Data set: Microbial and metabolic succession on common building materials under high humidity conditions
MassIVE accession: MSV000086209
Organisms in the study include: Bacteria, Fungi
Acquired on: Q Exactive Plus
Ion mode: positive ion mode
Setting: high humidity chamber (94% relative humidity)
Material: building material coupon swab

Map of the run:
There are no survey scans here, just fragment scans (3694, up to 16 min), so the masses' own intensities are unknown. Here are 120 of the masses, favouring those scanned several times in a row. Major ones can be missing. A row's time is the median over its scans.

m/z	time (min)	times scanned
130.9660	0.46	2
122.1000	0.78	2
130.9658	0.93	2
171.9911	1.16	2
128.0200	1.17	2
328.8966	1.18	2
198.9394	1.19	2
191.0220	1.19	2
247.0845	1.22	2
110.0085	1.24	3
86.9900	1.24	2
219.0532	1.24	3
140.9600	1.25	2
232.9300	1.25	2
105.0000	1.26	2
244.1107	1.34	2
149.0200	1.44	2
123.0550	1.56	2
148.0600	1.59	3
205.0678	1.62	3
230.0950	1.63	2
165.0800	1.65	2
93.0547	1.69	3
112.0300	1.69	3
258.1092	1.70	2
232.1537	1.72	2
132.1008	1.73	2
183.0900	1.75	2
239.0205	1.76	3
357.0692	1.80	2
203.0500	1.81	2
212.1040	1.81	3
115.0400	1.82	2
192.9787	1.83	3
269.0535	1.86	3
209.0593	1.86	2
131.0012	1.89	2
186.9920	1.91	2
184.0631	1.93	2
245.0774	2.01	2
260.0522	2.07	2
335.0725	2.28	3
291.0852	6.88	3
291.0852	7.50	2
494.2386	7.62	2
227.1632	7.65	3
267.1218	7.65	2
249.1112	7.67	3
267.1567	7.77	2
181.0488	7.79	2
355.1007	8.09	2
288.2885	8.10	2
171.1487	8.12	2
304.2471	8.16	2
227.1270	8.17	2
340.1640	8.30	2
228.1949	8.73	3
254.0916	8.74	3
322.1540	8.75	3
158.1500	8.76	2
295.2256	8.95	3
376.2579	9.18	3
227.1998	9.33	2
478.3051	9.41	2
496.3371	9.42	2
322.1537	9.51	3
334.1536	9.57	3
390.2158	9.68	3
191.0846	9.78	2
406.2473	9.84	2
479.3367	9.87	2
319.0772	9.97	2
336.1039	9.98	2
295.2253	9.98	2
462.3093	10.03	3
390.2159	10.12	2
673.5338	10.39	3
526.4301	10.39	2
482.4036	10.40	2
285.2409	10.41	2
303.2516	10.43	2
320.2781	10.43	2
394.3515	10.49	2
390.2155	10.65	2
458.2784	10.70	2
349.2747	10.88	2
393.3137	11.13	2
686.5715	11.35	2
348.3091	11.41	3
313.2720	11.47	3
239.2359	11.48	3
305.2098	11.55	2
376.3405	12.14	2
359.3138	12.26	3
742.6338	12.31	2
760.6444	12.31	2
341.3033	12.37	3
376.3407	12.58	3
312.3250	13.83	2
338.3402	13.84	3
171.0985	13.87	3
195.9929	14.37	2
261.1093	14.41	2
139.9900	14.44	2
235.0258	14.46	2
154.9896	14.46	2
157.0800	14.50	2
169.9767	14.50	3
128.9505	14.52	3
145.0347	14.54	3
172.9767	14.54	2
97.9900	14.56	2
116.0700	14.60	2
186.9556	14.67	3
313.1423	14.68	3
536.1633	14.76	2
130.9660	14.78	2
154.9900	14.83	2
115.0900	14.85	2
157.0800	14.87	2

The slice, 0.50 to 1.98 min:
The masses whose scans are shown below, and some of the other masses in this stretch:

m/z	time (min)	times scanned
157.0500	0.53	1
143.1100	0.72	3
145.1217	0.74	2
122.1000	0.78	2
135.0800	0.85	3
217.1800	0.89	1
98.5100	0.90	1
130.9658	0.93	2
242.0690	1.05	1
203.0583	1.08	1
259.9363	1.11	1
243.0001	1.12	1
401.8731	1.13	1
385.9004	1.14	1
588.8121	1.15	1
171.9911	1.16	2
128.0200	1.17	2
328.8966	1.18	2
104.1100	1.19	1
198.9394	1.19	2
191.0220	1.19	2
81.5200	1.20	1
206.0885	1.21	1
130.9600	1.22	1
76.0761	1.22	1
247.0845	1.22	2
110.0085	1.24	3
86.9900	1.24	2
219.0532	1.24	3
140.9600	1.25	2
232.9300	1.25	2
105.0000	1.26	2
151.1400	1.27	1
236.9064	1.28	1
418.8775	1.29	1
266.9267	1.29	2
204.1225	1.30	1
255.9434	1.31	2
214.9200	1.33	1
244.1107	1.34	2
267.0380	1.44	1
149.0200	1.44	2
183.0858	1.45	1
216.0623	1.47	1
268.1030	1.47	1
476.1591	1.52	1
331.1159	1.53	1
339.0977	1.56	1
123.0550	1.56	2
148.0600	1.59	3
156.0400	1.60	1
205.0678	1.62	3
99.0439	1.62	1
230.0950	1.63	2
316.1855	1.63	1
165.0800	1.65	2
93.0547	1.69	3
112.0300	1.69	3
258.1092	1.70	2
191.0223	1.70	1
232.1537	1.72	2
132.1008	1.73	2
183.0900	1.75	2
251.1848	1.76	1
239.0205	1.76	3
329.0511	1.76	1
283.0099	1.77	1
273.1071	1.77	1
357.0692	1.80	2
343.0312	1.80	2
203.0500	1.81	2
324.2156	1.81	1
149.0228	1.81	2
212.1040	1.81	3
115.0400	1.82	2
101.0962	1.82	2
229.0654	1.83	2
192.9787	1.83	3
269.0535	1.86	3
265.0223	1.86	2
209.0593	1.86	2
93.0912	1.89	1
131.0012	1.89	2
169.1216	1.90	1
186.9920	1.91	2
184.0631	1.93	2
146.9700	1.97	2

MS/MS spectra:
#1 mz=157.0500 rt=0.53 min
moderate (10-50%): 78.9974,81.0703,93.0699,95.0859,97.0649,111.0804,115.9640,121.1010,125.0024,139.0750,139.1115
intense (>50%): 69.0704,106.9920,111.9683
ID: Ion formula probably C7H9O4+. Another ion of the same compound would help confirm this. Some main peaks are unassigned, so the spectrum may be mixed.

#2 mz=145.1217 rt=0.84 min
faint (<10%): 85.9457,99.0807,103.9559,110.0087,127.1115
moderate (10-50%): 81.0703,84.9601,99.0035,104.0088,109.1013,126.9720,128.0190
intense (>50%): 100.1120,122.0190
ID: Fragment formulas: 109.1013 C8H13+, 81.0703 C6H9+. Likely formula C8H16O2 ([M+H]+, ion C8H17O2+). Some main peaks are unassigned, so the spectrum may be mixed.

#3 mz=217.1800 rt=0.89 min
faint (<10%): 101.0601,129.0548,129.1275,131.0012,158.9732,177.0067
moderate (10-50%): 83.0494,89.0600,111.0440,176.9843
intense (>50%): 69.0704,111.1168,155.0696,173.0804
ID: Fragment formulas: 129.1275 C8H17O+, 111.1168 C8H15+, 101.0601 C5H9O2+, 83.0494 C5H7O+, 69.0704 C5H9+. Likely formula C12H24O3 ([M+H]+, ion C12H25O3+).
Structure candidates for C12H24O3 [M+H]+, most likely first: 19% CC(C)C(=O)OCC(C)(C)C(O)C(C)C; 5% (1-hydroxy-2,2,4-trimethylpentan-3-yl) 2-methylpropanoate, CC(C)C(=O)OC(C(C)C)C(C)(C)CO; 3% 3-hydroxy-2,4,4-trimethylpentyl 2-methylpropanoate, CC(C)C(=O)OCC(C)C(O)C(C)(C)C; 73% not listed

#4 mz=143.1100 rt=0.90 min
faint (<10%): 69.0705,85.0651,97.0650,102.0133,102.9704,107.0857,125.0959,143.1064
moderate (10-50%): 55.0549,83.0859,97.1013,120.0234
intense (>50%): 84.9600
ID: No confident match or formula.

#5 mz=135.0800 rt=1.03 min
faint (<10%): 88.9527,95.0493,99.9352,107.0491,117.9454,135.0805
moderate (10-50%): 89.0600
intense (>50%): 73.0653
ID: Composition C9H11O+; not identified further.

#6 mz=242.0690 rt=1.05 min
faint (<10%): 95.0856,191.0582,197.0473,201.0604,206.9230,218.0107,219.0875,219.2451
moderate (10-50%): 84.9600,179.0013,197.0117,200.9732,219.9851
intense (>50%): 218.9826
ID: Reads as metal adduct ion.

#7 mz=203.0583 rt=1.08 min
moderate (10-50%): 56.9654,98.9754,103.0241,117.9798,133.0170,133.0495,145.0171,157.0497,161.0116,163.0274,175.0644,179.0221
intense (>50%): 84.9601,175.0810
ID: Mass differences fit CO to 175.0644, C3H6 to 161.0116.

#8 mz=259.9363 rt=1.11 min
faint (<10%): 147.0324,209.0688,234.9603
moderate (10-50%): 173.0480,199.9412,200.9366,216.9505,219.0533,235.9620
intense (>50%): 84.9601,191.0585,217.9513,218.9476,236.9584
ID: Reads as inorganic or metal-containing ion.

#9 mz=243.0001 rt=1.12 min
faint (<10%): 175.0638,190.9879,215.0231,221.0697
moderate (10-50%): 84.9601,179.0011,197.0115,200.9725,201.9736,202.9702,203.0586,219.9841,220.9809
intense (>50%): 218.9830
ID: Reads as inorganic or metal-containing ion.

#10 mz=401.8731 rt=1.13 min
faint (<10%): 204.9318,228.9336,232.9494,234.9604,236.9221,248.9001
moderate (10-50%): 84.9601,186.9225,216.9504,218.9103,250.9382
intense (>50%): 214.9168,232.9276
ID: Reads as inorganic or metal-containing ion.

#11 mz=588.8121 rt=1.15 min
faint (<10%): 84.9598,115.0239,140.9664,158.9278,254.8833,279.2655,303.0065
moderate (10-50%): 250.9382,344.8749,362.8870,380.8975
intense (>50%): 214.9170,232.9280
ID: Reads as inorganic or metal-containing ion.

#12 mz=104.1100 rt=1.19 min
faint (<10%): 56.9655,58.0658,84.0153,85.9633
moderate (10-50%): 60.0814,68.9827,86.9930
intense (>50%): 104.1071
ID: No annotation.

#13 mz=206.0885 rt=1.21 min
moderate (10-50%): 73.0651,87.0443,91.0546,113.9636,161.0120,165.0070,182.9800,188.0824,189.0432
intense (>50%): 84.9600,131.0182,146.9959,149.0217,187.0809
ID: Ion formula probably C12H13O3+. The selected precursor is its M+1 isotope peak.

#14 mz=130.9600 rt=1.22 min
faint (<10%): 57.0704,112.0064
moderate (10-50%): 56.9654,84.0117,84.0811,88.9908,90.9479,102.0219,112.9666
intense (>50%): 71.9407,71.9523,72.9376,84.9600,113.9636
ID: Reads as inorganic or metal-containing ion.

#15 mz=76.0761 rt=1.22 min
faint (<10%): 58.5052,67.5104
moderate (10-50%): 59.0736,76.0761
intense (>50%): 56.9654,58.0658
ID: Ion formula probably C3H10NO+. May be an in-source fragment.

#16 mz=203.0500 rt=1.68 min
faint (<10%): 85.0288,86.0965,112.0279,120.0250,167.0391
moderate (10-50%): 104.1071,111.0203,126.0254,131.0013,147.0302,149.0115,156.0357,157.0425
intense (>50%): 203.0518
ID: Fragments with one fitting formula: 85.0288 C4H5O2+.

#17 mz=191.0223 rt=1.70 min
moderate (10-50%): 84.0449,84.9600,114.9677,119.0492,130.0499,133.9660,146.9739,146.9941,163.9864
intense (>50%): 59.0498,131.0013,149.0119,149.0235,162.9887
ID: Mass differences fit C2H2O to 149.0119, C2H4O2 to 131.0013. Fragments with one fitting formula: 130.0499 C5H8NO3+, 84.0449 C4H6NO+, 59.0498 C3H7O+. Commonly read as 84.0449 (glutamate or glutamine fragment), though other structures fit.

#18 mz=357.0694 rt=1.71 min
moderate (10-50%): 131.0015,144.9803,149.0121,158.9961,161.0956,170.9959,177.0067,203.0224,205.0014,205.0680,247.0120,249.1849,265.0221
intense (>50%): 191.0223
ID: Ranked ion formulas (unconfirmed): C13H19NaO8P+, score 0.15. Mass differences fit C6H12O6 to 177.0067.

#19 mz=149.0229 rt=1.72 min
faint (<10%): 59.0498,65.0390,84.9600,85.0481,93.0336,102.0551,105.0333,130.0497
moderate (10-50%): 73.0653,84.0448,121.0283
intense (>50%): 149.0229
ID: Ion formula probably C8H5O3+.

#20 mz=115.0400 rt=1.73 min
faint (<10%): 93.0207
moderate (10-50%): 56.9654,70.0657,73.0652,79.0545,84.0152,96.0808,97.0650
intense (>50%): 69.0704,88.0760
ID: Not annotated.

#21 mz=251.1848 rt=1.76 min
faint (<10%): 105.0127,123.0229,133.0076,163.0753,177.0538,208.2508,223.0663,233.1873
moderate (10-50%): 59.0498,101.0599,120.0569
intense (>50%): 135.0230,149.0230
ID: Ion formula probably C12H27O5+. The call may need more than this one scan.

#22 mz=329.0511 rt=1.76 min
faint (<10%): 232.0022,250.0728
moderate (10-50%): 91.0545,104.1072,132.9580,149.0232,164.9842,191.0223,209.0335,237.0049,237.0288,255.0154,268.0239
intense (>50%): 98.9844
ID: Fragments with one fitting formula: 104.1072 C5H14NO+, 91.0545 C7H7+. Commonly read as 91.0545 (benzyl or tropylium), though other structures fit.

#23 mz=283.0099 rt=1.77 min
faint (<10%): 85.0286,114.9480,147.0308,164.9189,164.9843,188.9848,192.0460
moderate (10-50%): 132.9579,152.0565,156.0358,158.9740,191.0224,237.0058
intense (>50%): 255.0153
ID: Reads as inorganic or metal-containing ion. This scan alone may not settle the call.

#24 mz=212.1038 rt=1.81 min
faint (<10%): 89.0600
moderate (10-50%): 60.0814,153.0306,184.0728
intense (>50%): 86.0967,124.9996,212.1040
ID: Assigned ions: 184.0728 C5H15NO4P+, 153.0306 C4H10O4P+, 124.9996 C2H6O4P+, 86.0967 C5H12N+, 60.0814 C3H10N+. Likely 2-[ethoxy(hydroxy)phosphoryl]oxyethyl-trimethylazanium, CCOP(=O)(O)OCC[N+](C)(C)C (C7H19NO4P, [M]+).
Structure candidates for C7H19NO4P [M]+, most likely first: 79% 2-[ethoxy(hydroxy)phosphoryl]oxyethyl-trimethylazanium, CCOP(=O)(O)OCC[N+](C)(C)C; 21% not listed

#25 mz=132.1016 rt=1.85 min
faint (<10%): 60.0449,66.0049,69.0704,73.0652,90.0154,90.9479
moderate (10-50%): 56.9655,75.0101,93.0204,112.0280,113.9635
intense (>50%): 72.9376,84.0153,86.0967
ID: Composition C6H14NO2+; not identified further. This scan alone may not settle the call. Some main peaks are unassigned, so the spectrum may be mixed.

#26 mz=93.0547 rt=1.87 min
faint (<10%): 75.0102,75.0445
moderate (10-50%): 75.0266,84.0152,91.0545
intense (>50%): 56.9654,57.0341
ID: Ion formula probably C3H9O3+. This scan alone may not settle the call. Some main peaks are unassigned, so the spectrum may be mixed.

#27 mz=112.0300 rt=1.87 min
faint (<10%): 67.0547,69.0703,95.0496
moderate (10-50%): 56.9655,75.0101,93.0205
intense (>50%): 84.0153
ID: Unknown.

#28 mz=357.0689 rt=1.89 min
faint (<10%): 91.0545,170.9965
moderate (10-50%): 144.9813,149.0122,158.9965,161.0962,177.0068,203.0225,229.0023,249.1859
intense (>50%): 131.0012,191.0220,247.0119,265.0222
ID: Ranked ion formulas (unconfirmed): C13H19NaO8P+, score 0.09. Mass differences fit C6H12O6 to 177.0068. Fragments with one fitting formula: 91.0545 C7H7+.

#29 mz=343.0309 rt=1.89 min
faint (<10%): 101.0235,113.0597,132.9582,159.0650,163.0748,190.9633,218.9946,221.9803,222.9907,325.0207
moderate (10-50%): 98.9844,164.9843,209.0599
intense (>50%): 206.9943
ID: Ion formula probably C8H18NaO9P2+. Another ion of the same compound would help confirm this.

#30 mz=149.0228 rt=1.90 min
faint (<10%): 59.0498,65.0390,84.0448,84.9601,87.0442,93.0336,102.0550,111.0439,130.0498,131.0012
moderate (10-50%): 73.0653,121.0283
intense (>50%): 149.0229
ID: Composition C8H5O3+; not identified further. May be an in-source fragment.

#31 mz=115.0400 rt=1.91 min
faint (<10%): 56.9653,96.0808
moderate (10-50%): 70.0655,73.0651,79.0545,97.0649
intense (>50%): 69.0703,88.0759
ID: No confident match or formula.

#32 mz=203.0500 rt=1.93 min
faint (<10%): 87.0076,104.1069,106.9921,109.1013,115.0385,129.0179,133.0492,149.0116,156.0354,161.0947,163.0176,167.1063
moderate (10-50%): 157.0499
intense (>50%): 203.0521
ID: Fragments with one fitting formula: 115.0385 C5H7O3+, 87.0076 C3H3O3+.

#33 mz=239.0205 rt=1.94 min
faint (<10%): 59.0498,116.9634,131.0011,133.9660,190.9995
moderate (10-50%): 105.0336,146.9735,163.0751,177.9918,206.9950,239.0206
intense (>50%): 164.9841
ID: Reads as iron adduct ion (FeC6H15O6+).

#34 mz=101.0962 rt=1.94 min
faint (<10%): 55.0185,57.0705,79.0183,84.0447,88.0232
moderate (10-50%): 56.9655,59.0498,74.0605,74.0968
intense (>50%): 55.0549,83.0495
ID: Likely formula C6H12O ([M+H]+, ion C6H13O+). This scan alone may not settle the call.
Structure candidates for C6H12O [M+H]+, most likely first: 24% 3-Hexen-1-ol, CCC=CCCO; 6% 1-hexen-3-ol, C=CC(O)CCC; 6% Methyl isobutyl ketone, CC(=O)CC(C)C; 5% 3-Methyl-1-penten-3-ol, C=CC(C)(O)CC; 59% not listed

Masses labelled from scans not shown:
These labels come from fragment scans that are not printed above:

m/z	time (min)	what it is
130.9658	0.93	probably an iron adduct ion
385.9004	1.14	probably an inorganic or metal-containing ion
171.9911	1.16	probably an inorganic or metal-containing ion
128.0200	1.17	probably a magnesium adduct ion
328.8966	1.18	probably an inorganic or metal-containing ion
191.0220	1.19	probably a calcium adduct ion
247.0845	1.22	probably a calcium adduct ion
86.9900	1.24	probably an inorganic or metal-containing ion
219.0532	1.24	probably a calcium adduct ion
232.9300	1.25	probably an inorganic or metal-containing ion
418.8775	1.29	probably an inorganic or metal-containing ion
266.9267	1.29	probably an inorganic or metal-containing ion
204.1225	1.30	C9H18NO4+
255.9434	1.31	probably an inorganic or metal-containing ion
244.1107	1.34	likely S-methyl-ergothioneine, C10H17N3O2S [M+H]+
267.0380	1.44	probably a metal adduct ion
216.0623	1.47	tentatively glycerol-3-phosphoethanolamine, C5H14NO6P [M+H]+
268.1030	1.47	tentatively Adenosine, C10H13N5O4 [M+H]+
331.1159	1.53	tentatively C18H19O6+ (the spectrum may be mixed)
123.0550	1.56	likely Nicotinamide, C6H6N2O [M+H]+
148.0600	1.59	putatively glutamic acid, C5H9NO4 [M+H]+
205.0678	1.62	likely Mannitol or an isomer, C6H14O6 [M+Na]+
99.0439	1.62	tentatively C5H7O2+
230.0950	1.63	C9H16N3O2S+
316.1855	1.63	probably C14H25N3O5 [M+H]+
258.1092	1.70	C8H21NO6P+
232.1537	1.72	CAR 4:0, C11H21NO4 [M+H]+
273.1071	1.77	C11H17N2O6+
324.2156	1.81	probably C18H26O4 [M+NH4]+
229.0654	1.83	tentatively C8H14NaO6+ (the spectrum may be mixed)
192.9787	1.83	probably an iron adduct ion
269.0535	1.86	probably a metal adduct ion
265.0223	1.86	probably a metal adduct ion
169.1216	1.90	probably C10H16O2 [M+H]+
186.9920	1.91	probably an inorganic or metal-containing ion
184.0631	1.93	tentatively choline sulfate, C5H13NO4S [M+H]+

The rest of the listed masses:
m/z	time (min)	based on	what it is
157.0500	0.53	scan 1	tentatively C7H9O4+ (the spectrum may be mixed)
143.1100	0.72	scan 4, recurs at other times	unassigned (perhaps background, or a peak's tail)
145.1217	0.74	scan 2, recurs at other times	probably C8H16O2 [M+H]+ (the spectrum may be mixed) (perhaps background, or a peak's tail)
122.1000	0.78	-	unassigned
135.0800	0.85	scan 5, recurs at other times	probably C9H11O+ (perhaps background, or a peak's tail)
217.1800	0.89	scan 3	probably C12H24O3 [M+H]+
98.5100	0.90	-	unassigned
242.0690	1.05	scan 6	probably a metal adduct ion
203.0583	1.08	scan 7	unassigned
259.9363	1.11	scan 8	probably an inorganic or metal-containing ion
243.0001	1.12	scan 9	probably an inorganic or metal-containing ion
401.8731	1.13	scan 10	probably an inorganic or metal-containing ion
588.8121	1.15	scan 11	probably an inorganic or metal-containing ion
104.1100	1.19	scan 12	unassigned
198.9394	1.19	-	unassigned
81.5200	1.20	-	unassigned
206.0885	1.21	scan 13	perhaps an isotope peak of C12H13O3+
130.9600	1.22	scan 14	probably an inorganic or metal-containing ion
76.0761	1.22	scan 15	tentatively C3H10NO+
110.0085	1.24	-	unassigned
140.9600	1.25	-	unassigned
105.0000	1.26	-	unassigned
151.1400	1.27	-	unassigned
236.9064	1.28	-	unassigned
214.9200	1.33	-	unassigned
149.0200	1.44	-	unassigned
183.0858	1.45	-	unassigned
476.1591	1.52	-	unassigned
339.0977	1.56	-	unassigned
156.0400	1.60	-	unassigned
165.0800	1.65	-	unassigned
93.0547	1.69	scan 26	tentatively C3H9O3+ (the spectrum may be mixed)
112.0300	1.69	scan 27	unassigned
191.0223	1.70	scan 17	unassigned
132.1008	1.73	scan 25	probably C6H14NO2+ (the spectrum may be mixed)
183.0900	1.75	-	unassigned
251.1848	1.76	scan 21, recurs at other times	tentatively C12H27O5+ (perhaps background, or a peak's tail)
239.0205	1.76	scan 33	probably an iron adduct ion
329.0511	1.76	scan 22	unassigned
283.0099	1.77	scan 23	probably an inorganic or metal-containing ion
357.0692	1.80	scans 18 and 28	unassigned
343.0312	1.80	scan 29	tentatively C8H18NaO9P2+
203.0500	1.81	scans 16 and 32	unassigned
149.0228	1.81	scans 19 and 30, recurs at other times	tentatively C8H5O3+ (perhaps background, or a peak's tail)
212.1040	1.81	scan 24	likely 2-[ethoxy(hydroxy)phosphoryl]oxyethyl-trimethylazanium, C7H19NO4P [M]+
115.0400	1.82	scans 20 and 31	unassigned
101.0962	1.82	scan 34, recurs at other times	probably C6H12O [M+H]+ (perhaps background, or a peak's tail)
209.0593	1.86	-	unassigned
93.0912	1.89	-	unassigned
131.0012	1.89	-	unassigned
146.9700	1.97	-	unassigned